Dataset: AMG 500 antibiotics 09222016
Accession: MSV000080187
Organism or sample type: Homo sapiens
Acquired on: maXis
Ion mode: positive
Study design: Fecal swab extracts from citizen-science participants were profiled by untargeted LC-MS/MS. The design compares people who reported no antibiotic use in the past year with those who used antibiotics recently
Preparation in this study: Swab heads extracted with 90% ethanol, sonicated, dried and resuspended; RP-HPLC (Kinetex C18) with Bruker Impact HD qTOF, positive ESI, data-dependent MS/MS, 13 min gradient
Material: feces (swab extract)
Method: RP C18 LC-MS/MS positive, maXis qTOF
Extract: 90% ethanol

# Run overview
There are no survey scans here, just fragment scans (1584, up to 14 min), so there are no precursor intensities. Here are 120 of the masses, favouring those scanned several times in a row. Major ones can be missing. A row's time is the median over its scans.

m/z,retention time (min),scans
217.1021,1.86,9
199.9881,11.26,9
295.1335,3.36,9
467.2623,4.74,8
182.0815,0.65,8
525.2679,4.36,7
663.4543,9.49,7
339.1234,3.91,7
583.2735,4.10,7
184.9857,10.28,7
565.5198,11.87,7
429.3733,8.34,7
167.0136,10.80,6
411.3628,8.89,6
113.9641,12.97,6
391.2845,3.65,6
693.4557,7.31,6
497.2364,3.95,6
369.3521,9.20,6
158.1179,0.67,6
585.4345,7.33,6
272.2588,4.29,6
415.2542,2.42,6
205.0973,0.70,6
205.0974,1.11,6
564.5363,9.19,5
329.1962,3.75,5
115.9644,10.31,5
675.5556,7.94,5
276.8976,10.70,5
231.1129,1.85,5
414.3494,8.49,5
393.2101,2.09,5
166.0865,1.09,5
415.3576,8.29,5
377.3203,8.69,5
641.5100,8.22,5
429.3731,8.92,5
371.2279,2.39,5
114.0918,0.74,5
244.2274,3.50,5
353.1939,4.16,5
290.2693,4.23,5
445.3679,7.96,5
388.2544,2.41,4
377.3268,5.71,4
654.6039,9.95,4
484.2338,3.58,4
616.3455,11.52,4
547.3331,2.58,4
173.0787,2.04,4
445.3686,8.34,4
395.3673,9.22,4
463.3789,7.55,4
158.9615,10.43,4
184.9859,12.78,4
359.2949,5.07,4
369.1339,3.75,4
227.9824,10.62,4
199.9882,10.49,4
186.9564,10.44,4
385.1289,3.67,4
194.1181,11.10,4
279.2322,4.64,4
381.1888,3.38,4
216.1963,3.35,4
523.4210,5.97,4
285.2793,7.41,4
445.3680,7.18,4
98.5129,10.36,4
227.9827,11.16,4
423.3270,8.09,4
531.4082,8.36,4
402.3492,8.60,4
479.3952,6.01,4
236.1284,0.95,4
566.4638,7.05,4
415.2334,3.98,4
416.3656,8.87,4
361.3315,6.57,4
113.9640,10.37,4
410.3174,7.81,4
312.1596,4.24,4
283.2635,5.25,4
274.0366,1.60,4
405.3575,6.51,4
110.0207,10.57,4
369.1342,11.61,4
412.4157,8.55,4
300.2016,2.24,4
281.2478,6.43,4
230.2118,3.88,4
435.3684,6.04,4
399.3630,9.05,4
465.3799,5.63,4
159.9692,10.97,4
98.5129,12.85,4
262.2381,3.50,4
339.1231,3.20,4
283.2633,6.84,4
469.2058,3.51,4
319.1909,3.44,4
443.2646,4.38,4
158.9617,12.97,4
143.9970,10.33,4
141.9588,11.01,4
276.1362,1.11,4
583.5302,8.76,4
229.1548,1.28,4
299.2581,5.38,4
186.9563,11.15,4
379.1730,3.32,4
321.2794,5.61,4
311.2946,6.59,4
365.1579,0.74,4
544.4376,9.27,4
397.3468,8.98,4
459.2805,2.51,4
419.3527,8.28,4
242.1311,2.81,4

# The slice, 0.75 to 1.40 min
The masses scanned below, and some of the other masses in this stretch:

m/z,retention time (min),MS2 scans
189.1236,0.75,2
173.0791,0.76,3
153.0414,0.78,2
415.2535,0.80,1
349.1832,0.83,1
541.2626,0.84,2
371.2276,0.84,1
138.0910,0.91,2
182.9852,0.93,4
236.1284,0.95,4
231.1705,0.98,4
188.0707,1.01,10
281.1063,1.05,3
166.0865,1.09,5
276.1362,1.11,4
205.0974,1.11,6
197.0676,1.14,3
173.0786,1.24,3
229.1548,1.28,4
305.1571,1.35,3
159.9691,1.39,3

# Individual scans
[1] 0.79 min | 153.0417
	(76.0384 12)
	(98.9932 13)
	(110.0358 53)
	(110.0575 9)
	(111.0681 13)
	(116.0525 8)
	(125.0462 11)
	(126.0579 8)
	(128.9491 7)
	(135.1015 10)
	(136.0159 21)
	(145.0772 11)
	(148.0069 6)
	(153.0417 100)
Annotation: Precursor loses NH3 to 136.0159, CO to 125.0462, HNCO to 110.0358.

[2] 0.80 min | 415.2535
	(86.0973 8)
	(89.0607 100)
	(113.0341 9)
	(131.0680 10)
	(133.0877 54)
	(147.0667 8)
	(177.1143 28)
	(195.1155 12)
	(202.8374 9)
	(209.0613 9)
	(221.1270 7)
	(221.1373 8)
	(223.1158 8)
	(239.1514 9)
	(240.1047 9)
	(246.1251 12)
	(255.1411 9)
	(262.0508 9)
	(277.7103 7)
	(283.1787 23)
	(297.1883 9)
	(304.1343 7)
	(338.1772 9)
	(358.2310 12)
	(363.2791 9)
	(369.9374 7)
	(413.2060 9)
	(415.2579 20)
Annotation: Likely Nonaethylene glycol, OCCOCCOCCOCCOCCOCCOCCOCCOCCO (C18H38O10, [M+H]+).

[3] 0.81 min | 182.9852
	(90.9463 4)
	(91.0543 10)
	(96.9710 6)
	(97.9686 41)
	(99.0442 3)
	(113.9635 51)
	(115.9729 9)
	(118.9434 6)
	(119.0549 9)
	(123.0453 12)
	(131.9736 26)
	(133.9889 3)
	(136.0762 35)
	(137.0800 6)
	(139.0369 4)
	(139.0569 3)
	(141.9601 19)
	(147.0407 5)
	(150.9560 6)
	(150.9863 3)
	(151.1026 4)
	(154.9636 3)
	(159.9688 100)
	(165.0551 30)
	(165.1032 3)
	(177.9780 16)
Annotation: Likely inorganic or metal-containing ion.

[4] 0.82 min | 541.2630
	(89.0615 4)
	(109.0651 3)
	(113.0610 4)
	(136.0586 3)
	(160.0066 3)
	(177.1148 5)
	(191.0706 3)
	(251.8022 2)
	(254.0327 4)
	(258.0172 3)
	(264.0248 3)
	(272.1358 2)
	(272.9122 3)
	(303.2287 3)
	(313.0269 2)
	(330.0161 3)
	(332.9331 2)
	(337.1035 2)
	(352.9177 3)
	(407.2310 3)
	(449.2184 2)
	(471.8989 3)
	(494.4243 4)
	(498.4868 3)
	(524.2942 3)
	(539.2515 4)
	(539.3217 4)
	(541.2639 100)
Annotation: Tentative composition C22H46KO12+. Another ion of the same compound would help confirm this.

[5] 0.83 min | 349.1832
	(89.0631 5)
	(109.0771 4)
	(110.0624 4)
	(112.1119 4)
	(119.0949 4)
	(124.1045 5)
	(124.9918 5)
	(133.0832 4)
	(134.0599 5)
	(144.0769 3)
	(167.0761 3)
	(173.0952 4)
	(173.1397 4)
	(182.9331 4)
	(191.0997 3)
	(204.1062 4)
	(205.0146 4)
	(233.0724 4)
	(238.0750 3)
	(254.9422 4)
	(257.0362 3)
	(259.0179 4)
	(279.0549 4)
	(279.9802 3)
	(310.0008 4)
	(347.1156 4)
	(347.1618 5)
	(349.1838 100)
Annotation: Ion formula C14H30NaO8+; adduct and structure open. Another ion of the same compound would help confirm this.

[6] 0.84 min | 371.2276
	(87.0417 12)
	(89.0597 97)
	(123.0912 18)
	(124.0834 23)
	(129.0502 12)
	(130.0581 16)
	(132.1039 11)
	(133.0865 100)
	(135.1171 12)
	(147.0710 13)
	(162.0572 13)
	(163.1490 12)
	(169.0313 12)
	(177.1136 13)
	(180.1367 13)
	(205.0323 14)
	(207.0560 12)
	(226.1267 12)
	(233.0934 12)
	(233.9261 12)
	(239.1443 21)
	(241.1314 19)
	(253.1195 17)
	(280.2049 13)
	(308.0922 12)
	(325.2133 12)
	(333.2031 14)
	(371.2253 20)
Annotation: Tentative composition C16H35O9+. Much of the strong signal is not assigned to this ion.

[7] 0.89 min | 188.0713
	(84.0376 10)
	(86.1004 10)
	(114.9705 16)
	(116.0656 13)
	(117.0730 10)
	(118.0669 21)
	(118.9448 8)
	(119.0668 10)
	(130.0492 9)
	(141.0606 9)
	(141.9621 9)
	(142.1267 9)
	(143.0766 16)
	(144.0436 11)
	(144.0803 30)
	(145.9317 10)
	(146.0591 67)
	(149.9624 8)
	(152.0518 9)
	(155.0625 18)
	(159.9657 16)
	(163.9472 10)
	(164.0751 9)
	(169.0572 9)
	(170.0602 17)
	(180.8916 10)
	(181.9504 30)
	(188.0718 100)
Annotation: Tentative composition C11H10NO2+.

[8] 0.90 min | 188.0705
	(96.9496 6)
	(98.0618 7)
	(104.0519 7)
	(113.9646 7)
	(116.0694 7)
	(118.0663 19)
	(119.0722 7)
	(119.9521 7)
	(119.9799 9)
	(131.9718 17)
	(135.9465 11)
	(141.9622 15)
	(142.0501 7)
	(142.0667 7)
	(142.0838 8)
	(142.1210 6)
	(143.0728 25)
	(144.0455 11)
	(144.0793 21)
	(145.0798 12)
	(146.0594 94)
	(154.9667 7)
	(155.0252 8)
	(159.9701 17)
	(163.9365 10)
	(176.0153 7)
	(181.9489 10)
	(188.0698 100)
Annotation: Ion formula C11H10NO2+; adduct and structure open.
Peak assignments:
  m/z 188.0698 C11H10NO2+ precursor
  m/z 146.0594 C9H8NO+ loss of C2H2O
  m/z 144.0455 C9H6NO+ loss of C2H4O
  m/z 143.0728 C10H9N+•
  m/z 118.0663 C8H8N+ loss of C3H2O2

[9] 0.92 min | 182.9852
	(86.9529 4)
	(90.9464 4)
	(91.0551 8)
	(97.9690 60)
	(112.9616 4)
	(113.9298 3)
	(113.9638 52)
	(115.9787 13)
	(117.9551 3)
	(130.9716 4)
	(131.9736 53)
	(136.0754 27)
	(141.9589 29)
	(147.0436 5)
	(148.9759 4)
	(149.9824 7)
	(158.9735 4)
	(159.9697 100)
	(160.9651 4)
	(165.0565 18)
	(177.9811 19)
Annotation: Likely inorganic or metal-containing ion.

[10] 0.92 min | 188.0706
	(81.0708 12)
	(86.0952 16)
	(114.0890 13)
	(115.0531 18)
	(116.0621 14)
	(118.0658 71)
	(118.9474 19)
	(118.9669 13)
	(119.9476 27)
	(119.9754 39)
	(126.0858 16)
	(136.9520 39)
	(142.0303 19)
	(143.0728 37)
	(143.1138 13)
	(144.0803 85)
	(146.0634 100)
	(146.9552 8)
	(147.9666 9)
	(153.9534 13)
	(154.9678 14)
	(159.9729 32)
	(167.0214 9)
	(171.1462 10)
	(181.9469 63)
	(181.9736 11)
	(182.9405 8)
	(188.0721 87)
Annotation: Ion formula C11H10NO2+; adduct and structure open. Much of the strong signal is not assigned to this ion.

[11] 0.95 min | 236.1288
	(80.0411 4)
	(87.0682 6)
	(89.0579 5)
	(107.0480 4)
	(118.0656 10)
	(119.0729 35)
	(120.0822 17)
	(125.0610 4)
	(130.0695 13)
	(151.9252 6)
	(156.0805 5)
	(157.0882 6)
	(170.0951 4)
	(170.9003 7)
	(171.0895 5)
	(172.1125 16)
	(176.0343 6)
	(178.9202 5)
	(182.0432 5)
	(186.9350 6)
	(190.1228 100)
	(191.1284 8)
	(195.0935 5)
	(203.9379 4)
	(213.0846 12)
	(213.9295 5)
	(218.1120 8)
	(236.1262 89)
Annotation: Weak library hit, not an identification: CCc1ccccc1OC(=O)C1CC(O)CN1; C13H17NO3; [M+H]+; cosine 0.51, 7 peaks. Tentative formulas, best first: C13H18NO3+, score 0.78. If right, neutral C13H17NO3, [M+H]+. If C13H18NO3+: assigned ions: 190.1228 C12H16NO+, 172.1125 C12H14N+, 156.0805 C11H10N+, 118.0656 C8H8N+. Precursor loses CH2O2 to 190.1228, CH2O2 + H2O to 172.1125.

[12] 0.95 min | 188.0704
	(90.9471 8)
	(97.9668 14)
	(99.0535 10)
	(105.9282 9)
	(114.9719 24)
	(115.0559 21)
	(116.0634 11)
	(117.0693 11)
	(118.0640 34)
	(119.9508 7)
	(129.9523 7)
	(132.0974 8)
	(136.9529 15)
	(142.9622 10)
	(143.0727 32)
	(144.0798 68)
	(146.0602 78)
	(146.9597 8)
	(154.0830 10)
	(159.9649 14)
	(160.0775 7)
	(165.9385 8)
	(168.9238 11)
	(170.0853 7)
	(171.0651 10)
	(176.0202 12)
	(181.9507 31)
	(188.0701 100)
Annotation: Tentative composition C11H10NO2+.

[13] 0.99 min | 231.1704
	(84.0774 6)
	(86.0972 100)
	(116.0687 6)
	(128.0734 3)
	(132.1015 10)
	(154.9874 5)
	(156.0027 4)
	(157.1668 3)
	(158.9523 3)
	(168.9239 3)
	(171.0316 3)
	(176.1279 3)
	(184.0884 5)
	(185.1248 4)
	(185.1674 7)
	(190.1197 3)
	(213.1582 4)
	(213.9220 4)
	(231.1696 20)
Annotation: Ion C11H23N2O3+, likely [M+H]+ of C11H22N2O3; structure open. Likely class: Carboxylic acids and derivatives. This scan alone may not settle the call.
Peak assignments:
  m/z 231.1696 C11H23N2O3+ precursor
  m/z 132.1015 C6H14NO2+ loss of C5H9NO
  m/z 86.0972 C5H12N+

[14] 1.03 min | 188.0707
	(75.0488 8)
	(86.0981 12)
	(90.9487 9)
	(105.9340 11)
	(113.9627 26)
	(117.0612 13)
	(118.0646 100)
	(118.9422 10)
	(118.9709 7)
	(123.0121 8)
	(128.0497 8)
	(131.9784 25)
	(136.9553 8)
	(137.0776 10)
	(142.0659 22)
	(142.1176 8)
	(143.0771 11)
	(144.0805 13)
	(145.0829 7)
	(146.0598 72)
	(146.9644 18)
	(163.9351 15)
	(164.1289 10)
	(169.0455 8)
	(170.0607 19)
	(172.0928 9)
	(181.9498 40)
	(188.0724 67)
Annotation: Ion formula C11H10NO2+; adduct and structure open.
Peak assignments:
  m/z 188.0724 C11H10NO2+ precursor
  m/z 170.0607 C11H8NO+ loss of H2O
  m/z 146.0598 C9H8NO+ loss of C2H2O
  m/z 144.0805 C10H10N+ loss of CO2
  m/z 142.0659 C10H8N+ loss of CH2O2
  m/z 128.0497 C9H6N+ loss of C2H4O2
  m/z 118.0646 C8H8N+ loss of C3H2O2

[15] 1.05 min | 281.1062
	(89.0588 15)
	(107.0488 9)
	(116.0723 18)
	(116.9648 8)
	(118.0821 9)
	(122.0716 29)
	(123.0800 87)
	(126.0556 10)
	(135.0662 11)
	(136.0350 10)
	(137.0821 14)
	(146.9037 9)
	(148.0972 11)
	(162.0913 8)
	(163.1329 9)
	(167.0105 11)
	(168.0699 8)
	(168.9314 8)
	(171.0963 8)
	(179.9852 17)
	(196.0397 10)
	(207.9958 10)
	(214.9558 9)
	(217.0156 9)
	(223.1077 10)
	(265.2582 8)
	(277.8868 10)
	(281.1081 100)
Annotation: Tentatively Cc1ncc(Cn2c(C)c(CCO)sc2=O)c(N)n1 (C12H16N4O2S, [M+H]+). This scan alone may not settle the call.
Chance of each structure for C12H16N4O2S [M+H]+:
  67% Cc1ncc(Cn2c(C)c(CCO)sc2=O)c(N)n1
  33% other
Peak assignments:
  m/z 281.1081 C12H17N4O2S+ precursor
  m/z 171.0963 C8H15N2S+
  m/z 162.0913 C10H12NO+
  m/z 137.0821 C6H9N4+
  m/z 136.0350 C8H8S+•
  m/z 135.0662 C6H7N4+
  m/z 126.0556 C6H8NO2+
  m/z 123.0800 C8H11O+
  m/z 122.0716 C6H8N3+
  m/z 107.0488 C7H7O+

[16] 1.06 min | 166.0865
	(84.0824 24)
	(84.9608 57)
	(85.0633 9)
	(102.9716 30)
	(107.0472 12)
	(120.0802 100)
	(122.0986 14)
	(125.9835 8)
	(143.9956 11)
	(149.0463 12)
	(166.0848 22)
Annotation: Ion formula C9H12NO2+; adduct and structure open. This scan alone may not settle the call.

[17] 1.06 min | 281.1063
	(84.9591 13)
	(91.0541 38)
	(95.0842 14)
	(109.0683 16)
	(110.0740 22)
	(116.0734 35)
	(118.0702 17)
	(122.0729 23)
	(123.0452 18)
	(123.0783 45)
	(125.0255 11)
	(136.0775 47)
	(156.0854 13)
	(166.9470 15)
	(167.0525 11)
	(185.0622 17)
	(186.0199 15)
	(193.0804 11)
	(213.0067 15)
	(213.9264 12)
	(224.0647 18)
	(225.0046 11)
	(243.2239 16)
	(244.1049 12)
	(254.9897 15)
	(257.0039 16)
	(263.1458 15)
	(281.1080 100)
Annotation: Tentative composition C12H17N4O2S+. This scan alone may not settle the call.

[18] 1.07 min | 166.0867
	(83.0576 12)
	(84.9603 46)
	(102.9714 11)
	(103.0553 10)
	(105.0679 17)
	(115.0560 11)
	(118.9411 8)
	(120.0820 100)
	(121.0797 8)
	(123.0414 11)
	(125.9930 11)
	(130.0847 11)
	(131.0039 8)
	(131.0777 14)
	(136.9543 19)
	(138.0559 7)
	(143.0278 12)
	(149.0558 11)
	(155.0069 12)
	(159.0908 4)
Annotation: Tentative composition C9H12NO2+. Much of the strong signal is not assigned to this ion.

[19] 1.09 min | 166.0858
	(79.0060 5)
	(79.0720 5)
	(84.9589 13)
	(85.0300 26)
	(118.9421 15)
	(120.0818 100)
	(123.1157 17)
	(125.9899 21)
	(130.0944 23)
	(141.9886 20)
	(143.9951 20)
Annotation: Tentative composition C9H12NO2+. This scan alone may not settle the call. Much of the strong signal is not assigned to this ion.

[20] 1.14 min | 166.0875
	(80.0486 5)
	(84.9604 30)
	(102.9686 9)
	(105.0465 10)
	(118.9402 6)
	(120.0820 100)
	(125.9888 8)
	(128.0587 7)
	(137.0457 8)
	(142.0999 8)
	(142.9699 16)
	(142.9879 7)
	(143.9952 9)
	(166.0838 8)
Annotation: Precursor loses CH2O2 to 120.0820.

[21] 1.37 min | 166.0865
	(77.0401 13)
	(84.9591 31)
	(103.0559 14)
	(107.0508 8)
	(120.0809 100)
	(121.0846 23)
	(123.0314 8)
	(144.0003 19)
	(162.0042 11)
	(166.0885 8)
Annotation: Ion formula C9H12NO2+; adduct and structure open. This scan alone may not settle the call.

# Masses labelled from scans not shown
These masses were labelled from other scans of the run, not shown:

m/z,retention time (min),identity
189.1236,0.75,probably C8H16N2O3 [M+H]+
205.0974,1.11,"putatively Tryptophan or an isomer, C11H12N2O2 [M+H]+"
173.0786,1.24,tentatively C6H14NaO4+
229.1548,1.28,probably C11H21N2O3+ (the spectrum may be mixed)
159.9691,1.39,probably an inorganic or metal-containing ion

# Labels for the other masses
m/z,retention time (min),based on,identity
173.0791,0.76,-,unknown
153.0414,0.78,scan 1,unknown
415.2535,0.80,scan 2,"likely Nonaethylene glycol, C18H38O10 [M+H]+, usually a lab contaminant"
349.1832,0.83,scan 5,probably C14H30NaO8+
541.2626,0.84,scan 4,tentatively C22H46KO12+
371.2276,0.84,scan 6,tentatively C16H35O9+ (the spectrum may be mixed)
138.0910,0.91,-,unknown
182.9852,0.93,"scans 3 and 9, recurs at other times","probably an inorganic or metal-containing ion (perhaps background, or a peak's tail)"
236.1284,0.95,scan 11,unknown
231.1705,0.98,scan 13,probably C11H22N2O3 [M+H]+
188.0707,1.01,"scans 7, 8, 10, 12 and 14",tentatively C11H10NO2+
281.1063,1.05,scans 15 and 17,"tentatively Cc1ncc(Cn2c(C)c(CCO)sc2=O)c(N)n1, C12H16N4O2S [M+H]+"
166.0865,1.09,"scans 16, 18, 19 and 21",probably C9H12NO2+
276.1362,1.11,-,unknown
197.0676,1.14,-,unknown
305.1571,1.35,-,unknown